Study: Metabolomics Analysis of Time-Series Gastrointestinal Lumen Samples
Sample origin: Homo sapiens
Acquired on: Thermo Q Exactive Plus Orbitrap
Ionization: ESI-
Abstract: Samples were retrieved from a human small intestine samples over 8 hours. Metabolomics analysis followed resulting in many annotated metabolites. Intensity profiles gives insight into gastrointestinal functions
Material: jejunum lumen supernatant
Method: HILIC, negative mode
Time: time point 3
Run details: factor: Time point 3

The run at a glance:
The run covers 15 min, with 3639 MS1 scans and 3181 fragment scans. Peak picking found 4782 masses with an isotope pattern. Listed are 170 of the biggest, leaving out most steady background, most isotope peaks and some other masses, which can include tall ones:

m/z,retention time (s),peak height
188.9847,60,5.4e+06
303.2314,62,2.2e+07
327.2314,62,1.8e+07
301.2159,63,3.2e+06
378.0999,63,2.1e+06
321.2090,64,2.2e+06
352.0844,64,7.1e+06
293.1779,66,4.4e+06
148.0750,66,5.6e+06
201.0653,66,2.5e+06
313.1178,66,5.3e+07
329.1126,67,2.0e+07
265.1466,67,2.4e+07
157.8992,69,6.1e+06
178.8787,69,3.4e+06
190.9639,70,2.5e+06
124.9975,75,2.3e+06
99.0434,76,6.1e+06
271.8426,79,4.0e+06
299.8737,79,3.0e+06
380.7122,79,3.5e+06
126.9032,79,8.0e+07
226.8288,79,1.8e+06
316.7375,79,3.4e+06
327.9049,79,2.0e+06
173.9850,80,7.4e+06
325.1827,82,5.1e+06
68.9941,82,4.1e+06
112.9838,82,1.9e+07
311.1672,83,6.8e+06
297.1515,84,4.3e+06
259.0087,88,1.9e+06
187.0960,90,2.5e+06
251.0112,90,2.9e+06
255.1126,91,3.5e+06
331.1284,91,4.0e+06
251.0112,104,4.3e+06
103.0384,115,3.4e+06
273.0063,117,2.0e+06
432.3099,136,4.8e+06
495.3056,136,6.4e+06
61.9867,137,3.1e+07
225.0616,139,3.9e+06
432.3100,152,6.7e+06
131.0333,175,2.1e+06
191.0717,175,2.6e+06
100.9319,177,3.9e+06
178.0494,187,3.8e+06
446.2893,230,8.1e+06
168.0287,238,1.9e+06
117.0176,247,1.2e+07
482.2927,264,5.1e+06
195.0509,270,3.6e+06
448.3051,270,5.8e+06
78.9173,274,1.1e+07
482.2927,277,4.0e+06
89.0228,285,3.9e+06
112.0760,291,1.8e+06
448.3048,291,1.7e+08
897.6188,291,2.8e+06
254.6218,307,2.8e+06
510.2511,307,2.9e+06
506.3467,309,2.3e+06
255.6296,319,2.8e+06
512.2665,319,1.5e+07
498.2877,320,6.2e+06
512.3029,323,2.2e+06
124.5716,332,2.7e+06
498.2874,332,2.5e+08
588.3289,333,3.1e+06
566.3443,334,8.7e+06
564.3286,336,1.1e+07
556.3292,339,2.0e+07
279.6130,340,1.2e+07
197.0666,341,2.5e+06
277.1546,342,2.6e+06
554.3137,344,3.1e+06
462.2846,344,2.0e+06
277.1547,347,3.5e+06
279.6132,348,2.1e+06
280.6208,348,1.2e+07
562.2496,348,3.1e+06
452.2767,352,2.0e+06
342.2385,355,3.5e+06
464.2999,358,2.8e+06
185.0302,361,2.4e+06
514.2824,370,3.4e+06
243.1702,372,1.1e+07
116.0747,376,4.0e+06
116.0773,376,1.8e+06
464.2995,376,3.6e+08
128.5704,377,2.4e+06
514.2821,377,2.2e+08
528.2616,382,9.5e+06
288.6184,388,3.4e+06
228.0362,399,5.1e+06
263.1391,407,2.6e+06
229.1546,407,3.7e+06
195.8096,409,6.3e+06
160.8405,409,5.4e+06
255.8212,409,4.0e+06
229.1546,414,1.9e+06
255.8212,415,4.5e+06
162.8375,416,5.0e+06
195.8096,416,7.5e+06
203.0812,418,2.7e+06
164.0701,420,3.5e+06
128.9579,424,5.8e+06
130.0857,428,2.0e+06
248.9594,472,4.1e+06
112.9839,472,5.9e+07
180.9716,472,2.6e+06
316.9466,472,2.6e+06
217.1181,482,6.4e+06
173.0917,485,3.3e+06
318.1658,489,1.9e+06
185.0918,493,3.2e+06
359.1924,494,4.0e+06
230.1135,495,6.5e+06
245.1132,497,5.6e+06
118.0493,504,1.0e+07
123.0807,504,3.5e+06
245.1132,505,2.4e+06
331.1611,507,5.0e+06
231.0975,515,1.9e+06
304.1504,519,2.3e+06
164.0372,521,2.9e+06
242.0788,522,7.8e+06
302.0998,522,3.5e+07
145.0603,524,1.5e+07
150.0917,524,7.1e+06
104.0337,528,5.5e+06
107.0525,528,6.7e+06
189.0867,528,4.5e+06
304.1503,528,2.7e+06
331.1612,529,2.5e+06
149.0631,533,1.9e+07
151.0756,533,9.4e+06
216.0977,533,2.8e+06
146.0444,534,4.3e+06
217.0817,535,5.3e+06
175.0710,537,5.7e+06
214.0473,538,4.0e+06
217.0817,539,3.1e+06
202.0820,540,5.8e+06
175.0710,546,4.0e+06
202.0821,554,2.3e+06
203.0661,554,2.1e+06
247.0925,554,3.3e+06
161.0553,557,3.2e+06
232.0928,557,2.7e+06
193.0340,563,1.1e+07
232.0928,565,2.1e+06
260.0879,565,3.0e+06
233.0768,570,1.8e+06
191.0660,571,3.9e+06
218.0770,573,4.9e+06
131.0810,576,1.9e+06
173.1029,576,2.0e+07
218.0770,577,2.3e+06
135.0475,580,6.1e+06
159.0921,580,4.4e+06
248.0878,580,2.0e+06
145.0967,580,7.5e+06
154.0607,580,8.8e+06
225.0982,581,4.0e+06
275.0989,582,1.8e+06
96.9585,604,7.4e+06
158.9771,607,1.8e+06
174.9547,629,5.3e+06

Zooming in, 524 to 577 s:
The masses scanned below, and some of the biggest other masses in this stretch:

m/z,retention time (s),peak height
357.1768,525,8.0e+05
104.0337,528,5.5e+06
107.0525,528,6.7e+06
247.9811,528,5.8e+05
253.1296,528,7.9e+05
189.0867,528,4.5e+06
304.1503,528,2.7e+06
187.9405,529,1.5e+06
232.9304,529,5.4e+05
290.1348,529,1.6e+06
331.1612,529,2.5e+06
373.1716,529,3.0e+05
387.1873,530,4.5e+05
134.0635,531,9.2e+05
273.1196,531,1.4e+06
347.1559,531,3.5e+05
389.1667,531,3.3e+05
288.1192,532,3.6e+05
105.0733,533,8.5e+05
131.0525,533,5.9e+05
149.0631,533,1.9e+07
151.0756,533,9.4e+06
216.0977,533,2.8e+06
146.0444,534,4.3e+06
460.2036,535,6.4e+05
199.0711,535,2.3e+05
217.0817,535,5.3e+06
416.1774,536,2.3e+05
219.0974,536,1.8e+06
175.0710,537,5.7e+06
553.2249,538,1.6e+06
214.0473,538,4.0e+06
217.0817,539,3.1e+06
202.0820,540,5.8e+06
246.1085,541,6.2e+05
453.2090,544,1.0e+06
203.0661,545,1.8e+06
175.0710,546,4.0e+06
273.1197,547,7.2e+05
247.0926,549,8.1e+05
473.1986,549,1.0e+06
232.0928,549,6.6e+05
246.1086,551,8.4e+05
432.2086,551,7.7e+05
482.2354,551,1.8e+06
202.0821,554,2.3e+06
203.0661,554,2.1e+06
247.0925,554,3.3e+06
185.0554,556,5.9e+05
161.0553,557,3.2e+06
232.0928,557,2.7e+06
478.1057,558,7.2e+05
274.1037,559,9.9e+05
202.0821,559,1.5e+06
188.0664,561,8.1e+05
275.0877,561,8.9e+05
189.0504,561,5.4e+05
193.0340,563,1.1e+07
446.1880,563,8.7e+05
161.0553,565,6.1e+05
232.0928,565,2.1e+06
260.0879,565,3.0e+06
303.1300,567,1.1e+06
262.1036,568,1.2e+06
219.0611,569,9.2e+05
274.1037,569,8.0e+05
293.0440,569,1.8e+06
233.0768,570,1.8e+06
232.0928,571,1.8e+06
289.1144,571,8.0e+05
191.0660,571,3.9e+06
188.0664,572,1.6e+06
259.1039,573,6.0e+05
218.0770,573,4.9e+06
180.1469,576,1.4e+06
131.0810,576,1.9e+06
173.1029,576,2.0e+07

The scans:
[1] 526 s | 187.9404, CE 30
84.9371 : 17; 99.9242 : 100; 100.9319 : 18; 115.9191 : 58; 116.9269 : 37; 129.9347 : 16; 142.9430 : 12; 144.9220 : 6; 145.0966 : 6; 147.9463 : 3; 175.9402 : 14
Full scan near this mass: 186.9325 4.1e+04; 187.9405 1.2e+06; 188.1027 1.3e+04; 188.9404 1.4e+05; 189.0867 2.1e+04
Likely inorganic or metal-containing ion.

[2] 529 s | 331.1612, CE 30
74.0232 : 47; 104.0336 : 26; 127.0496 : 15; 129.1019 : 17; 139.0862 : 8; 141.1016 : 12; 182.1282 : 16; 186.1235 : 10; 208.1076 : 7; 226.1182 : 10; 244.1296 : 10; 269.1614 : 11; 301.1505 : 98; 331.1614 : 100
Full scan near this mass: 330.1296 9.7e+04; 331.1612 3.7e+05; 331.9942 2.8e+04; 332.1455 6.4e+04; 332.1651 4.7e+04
C13H23N4O6-; most likely C13H24N4O6 as [M-H]-. No structure assigned. Likely class: Polypeptides.
Possible structures for C13H24N4O6 [M-H]- (probability): 15% Gln-Val-Ser, CC(C)C(NC(=O)C(N)CCC(N)=O)C(=O)NC(CO)C(=O)O | 85% something else
Annotated peaks: 331.1614 C13H23N4O6- (precursor) | 301.1505 C12H21N4O5- (loss of CH2O) | 226.1182 C10H16N3O3- (loss of C3H7NO3) | 208.1076 C10H14N3O2- (loss of C3H9NO4) | 186.1235 C8H16N3O2- (loss of C5H7NO4) | 182.1282 C9H16N3O- (loss of C4H7NO5) | 141.1016 C7H13N2O- (loss of C6H10N2O5) | 139.0862 C7H11N2O- (loss of C6H12N2O5) | 129.1019 C6H13N2O- | 127.0496 C5H7N2O2- | 104.0336 C3H6NO3- | 74.0232 C2H4NO2-

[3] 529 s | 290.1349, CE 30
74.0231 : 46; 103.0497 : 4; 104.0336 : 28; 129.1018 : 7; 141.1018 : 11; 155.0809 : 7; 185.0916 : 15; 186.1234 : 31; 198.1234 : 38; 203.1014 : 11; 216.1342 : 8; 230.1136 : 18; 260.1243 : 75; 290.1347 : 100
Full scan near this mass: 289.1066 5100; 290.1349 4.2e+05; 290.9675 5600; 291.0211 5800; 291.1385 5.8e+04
The ion is C11H20N3O6-. Likely class: Polypeptides.
Annotated peaks: 290.1347 C11H20N3O6- (precursor) | 260.1243 C10H18N3O5- (loss of CH2O) | 216.1342 C9H18N3O3- (loss of C2H2O3) | 203.1014 C8H15N2O4- (loss of C3H5NO2) | 198.1234 C9H16N3O2- (loss of C2H4O4) | 186.1234 C8H16N3O2- (loss of C3H4O4) | 185.0916 C8H13N2O3- (loss of C3H7NO3) | 155.0809 C7H11N2O2- (loss of C4H9NO4) | 141.1018 C7H13N2O- (loss of C4H7NO5) | 129.1018 C6H13N2O- (loss of C5H7NO5) | 104.0336 C3H6NO3- (loss of C8H14N2O3) | 103.0497 C3H7N2O2- (loss of C8H13NO4) | 74.0231 C2H4NO2-

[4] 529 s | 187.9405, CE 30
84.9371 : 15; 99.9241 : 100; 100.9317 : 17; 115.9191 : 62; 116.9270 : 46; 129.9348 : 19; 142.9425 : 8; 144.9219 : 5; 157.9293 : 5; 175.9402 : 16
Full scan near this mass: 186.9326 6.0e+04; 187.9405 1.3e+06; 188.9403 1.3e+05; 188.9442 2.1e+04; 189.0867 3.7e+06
Likely inorganic or metal-containing ion.

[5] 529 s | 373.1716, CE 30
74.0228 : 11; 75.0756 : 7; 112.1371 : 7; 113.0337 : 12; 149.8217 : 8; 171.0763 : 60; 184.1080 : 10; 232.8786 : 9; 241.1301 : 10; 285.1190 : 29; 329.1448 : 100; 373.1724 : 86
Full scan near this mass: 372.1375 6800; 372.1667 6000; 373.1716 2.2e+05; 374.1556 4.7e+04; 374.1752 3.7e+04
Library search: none. Candidate ion formulas, none certain: C15H25N4O7-, score 0.15.

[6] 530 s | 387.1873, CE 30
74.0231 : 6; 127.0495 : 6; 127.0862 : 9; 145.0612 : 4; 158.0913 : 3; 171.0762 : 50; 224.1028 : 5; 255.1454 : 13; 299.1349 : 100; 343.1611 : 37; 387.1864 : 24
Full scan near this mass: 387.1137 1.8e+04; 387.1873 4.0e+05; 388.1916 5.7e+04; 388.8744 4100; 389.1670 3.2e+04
C16H27N4O7-; most likely C16H28N4O7 as [M-H]-. No structure assigned.
Possible structures for C16H28N4O7 [M-H]- (probability): 14% CC(N)C(=O)NC(C(=O)N1CCCC1C(=O)NC(C(=O)O)C(C)O)C(C)O (in silico) | 4% CC(NC(=O)C1CCCN1C(=O)C(NC(=O)C(N)C(C)O)C(C)O)C(=O)O | 82% something else
Annotated peaks: 387.1864 C16H27N4O7- (precursor) | 343.1611 C14H23N4O6- (loss of C2H4O) | 171.0762 C7H11N2O3- | 145.0612 C5H9N2O3- | 127.0862 C6H11N2O- | 127.0495 C5H7N2O2- | 74.0231 C2H4NO2-

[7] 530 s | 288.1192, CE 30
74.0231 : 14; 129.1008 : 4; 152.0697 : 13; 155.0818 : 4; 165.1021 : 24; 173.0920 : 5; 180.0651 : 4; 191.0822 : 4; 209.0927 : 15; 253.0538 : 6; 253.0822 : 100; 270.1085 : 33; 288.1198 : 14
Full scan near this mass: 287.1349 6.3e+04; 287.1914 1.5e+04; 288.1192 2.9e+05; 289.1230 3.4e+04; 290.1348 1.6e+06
The ion is C11H18N3O6-. Likely class: Polypeptides.
Annotated peaks: 288.1198 C11H18N3O6- (precursor) | 270.1085 C11H16N3O5- (loss of H2O) | 253.0822 C11H13N2O5- (loss of H2O + NH3) | 180.0651 C9H10NO3- (loss of C2H8N2O3) | 173.0920 C7H13N2O3- (loss of C4H5NO3) | 165.1021 C9H13N2O- (loss of C2H5NO5) | 152.0697 C8H10NO2- (loss of C3H8N2O4) | 74.0231 C2H4NO2-

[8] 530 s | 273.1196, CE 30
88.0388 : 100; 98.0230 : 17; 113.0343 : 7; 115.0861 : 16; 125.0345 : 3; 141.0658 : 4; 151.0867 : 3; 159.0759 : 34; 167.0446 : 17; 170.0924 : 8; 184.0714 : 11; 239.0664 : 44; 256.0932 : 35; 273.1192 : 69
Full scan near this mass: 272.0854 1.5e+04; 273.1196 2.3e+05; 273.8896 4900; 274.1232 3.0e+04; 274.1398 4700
[M-H]- of C10H18N4O5; a weak lead is Asn-Ala-Ala, CC(NC(=O)C(C)NC(=O)C(N)CC(N)=O)C(=O)O or something close to it.
Annotated peaks: 273.1192 C10H17N4O5- (precursor) | 256.0932 C10H14N3O5- (loss of NH3) | 184.0714 C7H10N3O3- (loss of C3H7NO2) | 170.0924 C7H12N3O2- (loss of C3H5NO3) | 167.0446 C7H7N2O3- (loss of C3H10N2O2) | 159.0759 C6H11N2O3- (loss of C4H6N2O2) | 141.0658 C6H9N2O2- (loss of C4H8N2O3) | 115.0861 C5H11N2O- (loss of C5H6N2O4) | 113.0343 C4H5N2O2- (loss of C6H12N2O3) | 98.0230 C4H4NO2- (loss of C6H13N3O3) | 88.0388 C3H6NO2- (loss of C7H11N3O3)

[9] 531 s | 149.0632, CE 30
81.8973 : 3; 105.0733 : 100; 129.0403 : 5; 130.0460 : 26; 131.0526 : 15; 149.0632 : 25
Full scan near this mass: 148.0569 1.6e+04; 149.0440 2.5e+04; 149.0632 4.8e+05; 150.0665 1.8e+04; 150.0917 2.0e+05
Best ion formula, uncertain: C6H13O2S-. A better scan would help confirm this.
Annotated peaks: 149.0632 C6H13O2S- (precursor) | 131.0526 C6H11OS- (loss of H2O) | 105.0733 C5H13S- (loss of CO2)

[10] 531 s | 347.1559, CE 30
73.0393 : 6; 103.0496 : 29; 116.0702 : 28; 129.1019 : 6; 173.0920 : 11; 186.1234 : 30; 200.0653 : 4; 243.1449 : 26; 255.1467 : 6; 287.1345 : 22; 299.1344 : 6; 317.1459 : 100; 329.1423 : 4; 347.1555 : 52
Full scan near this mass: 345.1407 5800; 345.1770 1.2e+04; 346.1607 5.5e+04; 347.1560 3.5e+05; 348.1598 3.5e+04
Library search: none. No confident formula. Mass differences fit C2H4O2 to 287.1345.

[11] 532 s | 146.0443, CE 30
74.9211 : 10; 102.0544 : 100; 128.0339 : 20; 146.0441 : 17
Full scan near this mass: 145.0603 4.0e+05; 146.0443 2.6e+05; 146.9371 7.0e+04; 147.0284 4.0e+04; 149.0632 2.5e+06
C5H8NO4-; most likely C5H9NO4 as [M-H]-. No structure assigned.
Possible structures for C5H9NO4 [M-H]- (probability): 48% glutamic acid, NC(CCC(=O)O)C(=O)O | 9% threo-beta-Methylaspartic acid, CC(C(=O)O)C(N)C(=O)O | 5% 3-Aminopentanedioic acid, NC(CC(=O)O)CC(=O)O | 38% something else
Annotated peaks: 146.0441 C5H8NO4- (precursor) | 128.0339 C5H6NO3- (loss of H2O) | 102.0544 C4H8NO2- (loss of CO2)

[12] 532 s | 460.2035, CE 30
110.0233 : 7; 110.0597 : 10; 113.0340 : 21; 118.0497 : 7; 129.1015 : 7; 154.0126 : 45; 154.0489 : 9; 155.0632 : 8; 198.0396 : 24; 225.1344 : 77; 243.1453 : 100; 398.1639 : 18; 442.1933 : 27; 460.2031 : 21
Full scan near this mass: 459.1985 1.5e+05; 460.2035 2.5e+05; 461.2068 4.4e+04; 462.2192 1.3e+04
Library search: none. No confident formula.

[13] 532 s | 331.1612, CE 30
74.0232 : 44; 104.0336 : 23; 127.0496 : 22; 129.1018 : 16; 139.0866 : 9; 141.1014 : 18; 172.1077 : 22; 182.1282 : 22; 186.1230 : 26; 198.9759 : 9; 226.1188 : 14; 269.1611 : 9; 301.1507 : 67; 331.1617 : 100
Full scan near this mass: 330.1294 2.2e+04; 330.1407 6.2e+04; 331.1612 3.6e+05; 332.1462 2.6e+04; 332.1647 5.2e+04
C13H23N4O6-; most likely C13H24N4O6 as [M-H]-. No structure assigned.
Possible structures for C13H24N4O6 [M-H]- (probability): 15% Gln-Val-Ser, CC(C)C(NC(=O)C(N)CCC(N)=O)C(=O)NC(CO)C(=O)O | 85% something else
Annotated peaks: 331.1617 C13H23N4O6- (precursor) | 301.1507 C12H21N4O5- (loss of CH2O) | 269.1611 C12H21N4O3- (loss of CH2O3) | 186.1230 C8H16N3O2- (loss of C5H7NO4) | 182.1282 C9H16N3O- (loss of C4H7NO5) | 172.1077 C7H14N3O2- (loss of C6H9NO4) | 141.1014 C7H13N2O- (loss of C6H10N2O5) | 139.0866 C7H11N2O- (loss of C6H12N2O5) | 129.1018 C6H13N2O- | 127.0496 C5H7N2O2- | 104.0336 C3H6NO3- | 74.0232 C2H4NO2-

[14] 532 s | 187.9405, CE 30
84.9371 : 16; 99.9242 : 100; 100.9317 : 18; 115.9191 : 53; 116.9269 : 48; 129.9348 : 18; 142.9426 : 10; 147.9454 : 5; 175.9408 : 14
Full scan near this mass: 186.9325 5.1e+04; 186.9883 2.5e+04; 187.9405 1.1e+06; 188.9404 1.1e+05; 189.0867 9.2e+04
Likely inorganic or metal-containing ion.

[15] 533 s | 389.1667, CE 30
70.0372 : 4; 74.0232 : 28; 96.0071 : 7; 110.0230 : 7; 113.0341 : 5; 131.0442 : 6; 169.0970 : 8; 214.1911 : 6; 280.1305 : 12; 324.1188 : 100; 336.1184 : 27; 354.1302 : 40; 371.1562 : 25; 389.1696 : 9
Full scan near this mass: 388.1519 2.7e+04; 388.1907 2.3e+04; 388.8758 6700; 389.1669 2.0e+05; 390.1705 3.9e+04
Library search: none. No confident formula.

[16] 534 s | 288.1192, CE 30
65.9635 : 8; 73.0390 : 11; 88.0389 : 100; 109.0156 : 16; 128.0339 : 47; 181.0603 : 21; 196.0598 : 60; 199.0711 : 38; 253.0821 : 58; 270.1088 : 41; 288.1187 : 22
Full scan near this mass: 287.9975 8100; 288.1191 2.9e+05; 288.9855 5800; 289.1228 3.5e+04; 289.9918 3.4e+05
C11H18N3O6-; most likely C11H19N3O6 as [M-H]-. No structure assigned.
Possible structures for C11H19N3O6 [M-H]- (probability): 14% Glu-Ala-Ala, CC(NC(=O)C(C)NC(=O)C(N)CCC(=O)O)C(=O)O | 9% Ala-Glu-Ala, CC(N)C(=O)NC(CCC(=O)O)C(=O)NC(C)C(=O)O | 8% CC(NC(=O)C(C)NC(=O)CCC(N)C(=O)O)C(=O)O (in silico) | 7% Ala-Ala-Glu, CC(N)C(=O)NC(C)C(=O)NC(CCC(=O)O)C(=O)O | 62% something else
Annotated peaks: 288.1187 C11H18N3O6- (precursor) | 270.1088 C11H16N3O5- (loss of H2O) | 253.0821 C11H13N2O5- (loss of H2O + NH3) | 199.0711 C8H11N2O4- (loss of C3H7NO2) | 196.0598 C9H10NO4- (loss of C2H8N2O2) | 181.0603 C8H9N2O3- (loss of C3H9NO3) | 128.0339 C5H6NO3- (loss of C6H12N2O3) | 109.0156 C5H3NO2-• | 88.0389 C3H6NO2- | 73.0390 C2H5N2O-

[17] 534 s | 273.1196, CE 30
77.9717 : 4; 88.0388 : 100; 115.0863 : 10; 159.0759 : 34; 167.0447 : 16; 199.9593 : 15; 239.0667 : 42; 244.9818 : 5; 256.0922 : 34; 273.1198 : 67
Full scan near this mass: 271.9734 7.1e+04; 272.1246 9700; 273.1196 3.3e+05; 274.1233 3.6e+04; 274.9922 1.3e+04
[M-H]- of C10H18N4O5; a weak lead is Asn-Ala-Ala, CC(NC(=O)C(C)NC(=O)C(N)CC(N)=O)C(=O)O or something close to it.
Annotated peaks: 273.1198 C10H17N4O5- (precursor) | 256.0922 C10H14N3O5- (loss of NH3) | 167.0447 C7H7N2O3- (loss of C3H10N2O2) | 159.0759 C6H11N2O3- (loss of C4H6N2O2) | 115.0863 C5H11N2O- (loss of C5H6N2O4) | 88.0388 C3H6NO2- (loss of C7H11N3O3)

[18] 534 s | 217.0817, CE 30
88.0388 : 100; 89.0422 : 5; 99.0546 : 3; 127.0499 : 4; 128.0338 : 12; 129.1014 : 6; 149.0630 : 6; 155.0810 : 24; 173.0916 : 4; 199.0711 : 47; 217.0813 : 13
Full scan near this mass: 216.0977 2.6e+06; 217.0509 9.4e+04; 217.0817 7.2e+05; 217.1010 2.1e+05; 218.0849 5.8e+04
Likely Alanine glutamate, CC(N)C(=O)NC(CCC(=O)O)C(=O)O or a close isomer (C8H14N2O5, [M-H]-). Likely class: Carboxylic acids and derivatives.
Annotated peaks: 217.0813 C8H13N2O5- (precursor) | 199.0711 C8H11N2O4- (loss of H2O) | 155.0810 C7H11N2O2- (loss of CH2O3) | 129.1014 C6H13N2O- (loss of C2O4) | 128.0338 C5H6NO3- (loss of C3H7NO2) | 88.0388 C3H6NO2- (loss of C5H7NO3)

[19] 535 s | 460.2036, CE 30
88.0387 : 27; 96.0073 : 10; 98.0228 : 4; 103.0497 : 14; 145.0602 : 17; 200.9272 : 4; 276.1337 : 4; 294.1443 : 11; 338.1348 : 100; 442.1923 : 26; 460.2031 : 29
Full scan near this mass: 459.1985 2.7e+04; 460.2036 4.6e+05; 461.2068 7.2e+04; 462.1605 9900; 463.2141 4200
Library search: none. Candidate ion formulas, none certain: C24H28F2N3O4-, score 0.22; C23H30N3O7-, score 0.13. Mass differences fit H2O to 442.1923.

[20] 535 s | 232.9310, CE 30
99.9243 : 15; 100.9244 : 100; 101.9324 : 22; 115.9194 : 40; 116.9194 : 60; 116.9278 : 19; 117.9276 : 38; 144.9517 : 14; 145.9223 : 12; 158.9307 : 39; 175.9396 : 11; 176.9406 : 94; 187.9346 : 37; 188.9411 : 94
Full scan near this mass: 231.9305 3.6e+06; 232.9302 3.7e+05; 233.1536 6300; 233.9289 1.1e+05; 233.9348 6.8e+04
Likely inorganic or metal-containing ion.

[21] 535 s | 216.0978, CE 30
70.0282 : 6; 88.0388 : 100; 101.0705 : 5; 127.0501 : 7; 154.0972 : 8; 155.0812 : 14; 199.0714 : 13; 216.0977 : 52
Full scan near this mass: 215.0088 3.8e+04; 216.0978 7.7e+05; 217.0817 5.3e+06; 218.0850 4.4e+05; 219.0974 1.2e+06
The ion is C8H14N3O4-. Likely class: Carboxylic acids and derivatives.
Annotated peaks: 216.0977 C8H14N3O4- (precursor) | 199.0714 C8H11N2O4- (loss of NH3) | 155.0812 C7H11N2O2- (loss of CH3NO2) | 154.0972 C7H12N3O- (loss of CH2O3) | 127.0501 C5H7N2O2- (loss of C3H7NO2) | 101.0705 C4H9N2O- (loss of C4H5NO3) | 88.0388 C3H6NO2- (loss of C5H8N2O2) | 70.0282 C3H4NO- (loss of C5H10N2O3)

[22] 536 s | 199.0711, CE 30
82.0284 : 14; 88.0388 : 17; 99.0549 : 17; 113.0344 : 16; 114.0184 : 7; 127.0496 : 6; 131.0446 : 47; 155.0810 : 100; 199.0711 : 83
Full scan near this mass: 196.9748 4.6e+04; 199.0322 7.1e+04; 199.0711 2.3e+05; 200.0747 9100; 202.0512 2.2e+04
Comes out with scan 18, and together they fit one molecule, C8H14N2O5, as [M-H]- there and [M-H-H2O]- here. The ion is then C8H11N2O4-.
Annotated peaks: 199.0711 C8H11N2O4- (precursor) | 155.0810 C7H11N2O2- (loss of CO2) | 131.0446 C4H7N2O3- (loss of C4H4O) | 127.0496 C5H7N2O2- (loss of C3H4O2) | 114.0184 C4H4NO3- (loss of C4H7NO) | 113.0344 C4H5N2O2- (loss of C4H6O2) | 99.0549 C4H7N2O- (loss of C4H4O3) | 88.0388 C3H6NO2- (loss of C5H5NO2) | 82.0284 C4H4NO- (loss of C4H7NO3)

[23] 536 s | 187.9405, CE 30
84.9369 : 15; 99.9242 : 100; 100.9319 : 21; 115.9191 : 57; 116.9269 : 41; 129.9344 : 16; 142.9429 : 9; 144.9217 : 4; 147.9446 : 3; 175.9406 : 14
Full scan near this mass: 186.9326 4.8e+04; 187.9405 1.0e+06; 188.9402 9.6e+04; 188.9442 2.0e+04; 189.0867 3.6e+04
Likely inorganic or metal-containing ion.

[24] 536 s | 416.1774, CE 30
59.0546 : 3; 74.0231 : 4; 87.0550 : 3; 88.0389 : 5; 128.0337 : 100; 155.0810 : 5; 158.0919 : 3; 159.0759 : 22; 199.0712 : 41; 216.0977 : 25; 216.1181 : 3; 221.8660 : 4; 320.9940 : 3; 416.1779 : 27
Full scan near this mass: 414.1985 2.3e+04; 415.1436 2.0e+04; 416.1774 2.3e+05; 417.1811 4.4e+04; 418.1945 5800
Best ion formula, uncertain: C16H26N5O8-. This ion alone may not settle the call.
Annotated peaks: 416.1779 C16H26N5O8- (precursor) | 216.0977 C8H14N3O4- | 199.0712 C8H11N2O4- | 159.0759 C6H11N2O3- | 155.0810 C7H11N2O2- | 128.0337 C5H6NO3- | 88.0389 C3H6NO2- | 74.0231 C2H4NO2-

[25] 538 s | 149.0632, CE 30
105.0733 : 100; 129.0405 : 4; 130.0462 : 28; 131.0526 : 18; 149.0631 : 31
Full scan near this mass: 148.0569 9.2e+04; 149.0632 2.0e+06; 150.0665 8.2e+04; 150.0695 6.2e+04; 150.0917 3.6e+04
Best ion formula, uncertain: C6H13O2S-. A better scan would help confirm this.
Annotated peaks: 149.0631 C6H13O2S- (precursor) | 131.0526 C6H11OS- (loss of H2O) | 105.0733 C5H13S- (loss of CO2)

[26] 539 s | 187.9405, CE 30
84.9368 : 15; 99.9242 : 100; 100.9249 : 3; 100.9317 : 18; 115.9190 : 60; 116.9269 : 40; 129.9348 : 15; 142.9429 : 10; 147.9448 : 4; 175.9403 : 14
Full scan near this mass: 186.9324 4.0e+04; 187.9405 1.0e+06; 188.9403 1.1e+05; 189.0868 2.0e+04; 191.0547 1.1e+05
Likely inorganic or metal-containing ion.

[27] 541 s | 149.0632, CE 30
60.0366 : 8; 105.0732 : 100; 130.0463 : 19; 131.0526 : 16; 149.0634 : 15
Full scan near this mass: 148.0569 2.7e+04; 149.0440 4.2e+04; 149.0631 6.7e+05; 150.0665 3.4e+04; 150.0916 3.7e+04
Best ion formula, uncertain: C6H13O2S-. A better scan would help confirm this.
Annotated peaks: 149.0634 C6H13O2S- (precursor) | 131.0526 C6H11OS- (loss of H2O) | 105.0732 C5H13S- (loss of CO2)

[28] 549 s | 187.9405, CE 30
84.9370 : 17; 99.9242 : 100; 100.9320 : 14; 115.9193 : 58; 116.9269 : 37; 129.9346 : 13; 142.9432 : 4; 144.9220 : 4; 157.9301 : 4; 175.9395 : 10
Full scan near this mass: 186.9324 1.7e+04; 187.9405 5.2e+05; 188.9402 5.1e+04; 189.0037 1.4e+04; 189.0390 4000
Likely inorganic or metal-containing ion.

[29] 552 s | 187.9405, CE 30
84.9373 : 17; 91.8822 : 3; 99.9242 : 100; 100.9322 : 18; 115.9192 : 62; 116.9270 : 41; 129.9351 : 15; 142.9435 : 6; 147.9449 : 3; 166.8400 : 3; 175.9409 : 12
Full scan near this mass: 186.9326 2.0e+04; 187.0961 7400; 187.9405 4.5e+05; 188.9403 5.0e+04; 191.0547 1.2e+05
Likely inorganic or metal-containing ion.

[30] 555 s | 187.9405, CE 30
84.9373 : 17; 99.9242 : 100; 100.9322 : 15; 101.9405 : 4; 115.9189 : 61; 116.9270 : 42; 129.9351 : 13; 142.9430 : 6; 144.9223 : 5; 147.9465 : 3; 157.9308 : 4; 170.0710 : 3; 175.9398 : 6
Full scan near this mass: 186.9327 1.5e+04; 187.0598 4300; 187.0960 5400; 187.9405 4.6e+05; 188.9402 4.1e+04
Likely inorganic or metal-containing ion.

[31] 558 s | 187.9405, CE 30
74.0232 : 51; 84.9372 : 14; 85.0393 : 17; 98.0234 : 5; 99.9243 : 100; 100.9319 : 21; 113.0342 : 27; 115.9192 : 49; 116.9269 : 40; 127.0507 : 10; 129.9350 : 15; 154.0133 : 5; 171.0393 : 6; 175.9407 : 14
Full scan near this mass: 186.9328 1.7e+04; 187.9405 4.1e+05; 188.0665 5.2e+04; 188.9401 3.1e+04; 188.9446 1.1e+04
Likely inorganic or metal-containing ion.

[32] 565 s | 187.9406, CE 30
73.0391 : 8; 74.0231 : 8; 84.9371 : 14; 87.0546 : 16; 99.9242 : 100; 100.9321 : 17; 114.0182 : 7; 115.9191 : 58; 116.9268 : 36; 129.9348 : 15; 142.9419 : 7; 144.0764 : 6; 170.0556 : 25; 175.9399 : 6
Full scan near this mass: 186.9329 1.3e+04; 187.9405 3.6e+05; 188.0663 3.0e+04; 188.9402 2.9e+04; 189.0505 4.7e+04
Likely metal adduct ion.

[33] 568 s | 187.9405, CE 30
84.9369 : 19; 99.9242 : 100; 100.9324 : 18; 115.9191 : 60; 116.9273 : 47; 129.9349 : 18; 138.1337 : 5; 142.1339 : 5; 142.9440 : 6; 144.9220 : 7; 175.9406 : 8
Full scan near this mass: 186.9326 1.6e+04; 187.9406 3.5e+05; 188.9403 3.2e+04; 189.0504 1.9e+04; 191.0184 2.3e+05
Likely inorganic or metal-containing ion.

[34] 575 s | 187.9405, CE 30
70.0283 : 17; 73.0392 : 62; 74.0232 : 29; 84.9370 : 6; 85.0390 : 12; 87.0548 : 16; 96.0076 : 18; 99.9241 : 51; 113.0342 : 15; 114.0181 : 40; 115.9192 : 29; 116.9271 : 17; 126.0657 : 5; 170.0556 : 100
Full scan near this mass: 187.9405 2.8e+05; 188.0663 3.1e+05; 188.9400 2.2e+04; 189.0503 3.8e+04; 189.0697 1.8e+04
Likely metal adduct ion. The spectrum may be mixed.

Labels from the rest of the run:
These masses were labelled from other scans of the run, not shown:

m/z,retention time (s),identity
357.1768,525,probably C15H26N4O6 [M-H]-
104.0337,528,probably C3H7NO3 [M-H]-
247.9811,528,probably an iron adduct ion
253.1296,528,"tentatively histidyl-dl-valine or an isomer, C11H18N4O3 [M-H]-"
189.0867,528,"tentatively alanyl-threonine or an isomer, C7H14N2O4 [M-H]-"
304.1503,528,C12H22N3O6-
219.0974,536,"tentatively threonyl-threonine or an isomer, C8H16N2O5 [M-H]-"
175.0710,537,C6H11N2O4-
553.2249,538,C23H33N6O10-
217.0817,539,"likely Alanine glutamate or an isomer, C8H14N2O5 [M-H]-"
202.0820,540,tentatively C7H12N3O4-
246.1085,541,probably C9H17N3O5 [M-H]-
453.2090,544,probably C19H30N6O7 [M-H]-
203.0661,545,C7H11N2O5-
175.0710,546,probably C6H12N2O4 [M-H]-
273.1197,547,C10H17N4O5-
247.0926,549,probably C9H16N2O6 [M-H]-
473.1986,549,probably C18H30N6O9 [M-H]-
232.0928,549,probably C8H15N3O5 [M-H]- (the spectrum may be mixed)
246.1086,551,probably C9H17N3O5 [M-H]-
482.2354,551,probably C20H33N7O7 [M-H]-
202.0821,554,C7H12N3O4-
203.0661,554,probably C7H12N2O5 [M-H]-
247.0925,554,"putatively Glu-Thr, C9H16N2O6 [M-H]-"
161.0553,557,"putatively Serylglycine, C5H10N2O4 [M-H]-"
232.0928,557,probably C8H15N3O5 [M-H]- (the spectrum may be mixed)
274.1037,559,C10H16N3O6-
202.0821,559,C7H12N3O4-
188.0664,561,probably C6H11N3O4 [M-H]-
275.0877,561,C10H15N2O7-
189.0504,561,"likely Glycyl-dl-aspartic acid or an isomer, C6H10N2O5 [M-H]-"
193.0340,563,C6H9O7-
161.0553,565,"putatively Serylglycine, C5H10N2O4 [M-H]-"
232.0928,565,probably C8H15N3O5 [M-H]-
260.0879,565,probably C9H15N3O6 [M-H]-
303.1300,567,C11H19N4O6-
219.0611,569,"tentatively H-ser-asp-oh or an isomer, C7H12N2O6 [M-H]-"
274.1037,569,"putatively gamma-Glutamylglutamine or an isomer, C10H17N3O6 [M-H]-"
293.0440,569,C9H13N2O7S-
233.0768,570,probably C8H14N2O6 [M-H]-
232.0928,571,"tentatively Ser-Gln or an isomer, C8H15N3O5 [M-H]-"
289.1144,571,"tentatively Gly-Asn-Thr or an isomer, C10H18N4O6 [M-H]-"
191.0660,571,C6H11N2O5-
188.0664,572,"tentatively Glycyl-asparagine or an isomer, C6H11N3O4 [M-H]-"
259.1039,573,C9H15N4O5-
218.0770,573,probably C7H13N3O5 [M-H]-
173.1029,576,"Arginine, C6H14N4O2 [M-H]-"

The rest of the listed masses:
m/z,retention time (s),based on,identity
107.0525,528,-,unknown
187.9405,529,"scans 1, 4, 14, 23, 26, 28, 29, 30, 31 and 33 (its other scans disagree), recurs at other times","probably an inorganic or metal-containing ion (perhaps background, or a peak's tail)"
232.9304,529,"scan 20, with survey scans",probably an isotope peak of 231.9305
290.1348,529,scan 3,C11H20N3O6-
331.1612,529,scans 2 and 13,probably C13H24N4O6 [M-H]-
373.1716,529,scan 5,unknown
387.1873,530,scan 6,probably C16H28N4O7 [M-H]-
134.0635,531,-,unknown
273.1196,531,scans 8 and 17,"tentatively Asn-Ala-Ala or an isomer, C10H18N4O5 [M-H]-"
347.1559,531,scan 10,unknown
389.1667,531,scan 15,unknown
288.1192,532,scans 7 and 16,probably C11H19N3O6 [M-H]-
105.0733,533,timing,probably an in-source fragment of the molecule that gives 149.0631 (tentatively C6H13O2S-)
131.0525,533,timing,probably an in-source fragment of the molecule that gives 149.0631 (tentatively C6H13O2S-)
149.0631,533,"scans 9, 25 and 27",tentatively C6H13O2S-
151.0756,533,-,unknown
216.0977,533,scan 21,C8H14N3O4-
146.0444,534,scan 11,probably C5H9NO4 [M-H]-
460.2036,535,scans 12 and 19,unknown
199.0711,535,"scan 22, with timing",probably [M-H-H2O]- of the molecule that gives 217.0817 (likely Alanine glutamate or an isomer)
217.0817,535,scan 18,"likely Alanine glutamate or an isomer, C8H14N2O5 [M-H]-"
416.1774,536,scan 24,tentatively C16H26N5O8-
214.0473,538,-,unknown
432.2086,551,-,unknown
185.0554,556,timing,probably [M-H-H2O]- of the molecule that gives 203.0661 (C7H12N2O5)
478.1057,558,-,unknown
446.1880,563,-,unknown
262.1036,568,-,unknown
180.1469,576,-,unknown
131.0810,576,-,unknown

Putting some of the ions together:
- At 535 s, 2 masses probably come from one molecule, likely Alanine glutamate or an isomer (C8H14N2O5): 217.0817 [M-H]- and 199.0711 [M-H-H2O]-.
- At 554 s, 2 masses probably come from one molecule, C7H12N2O5: 203.0661 [M-H]- and 185.0554 [M-H-H2O]-.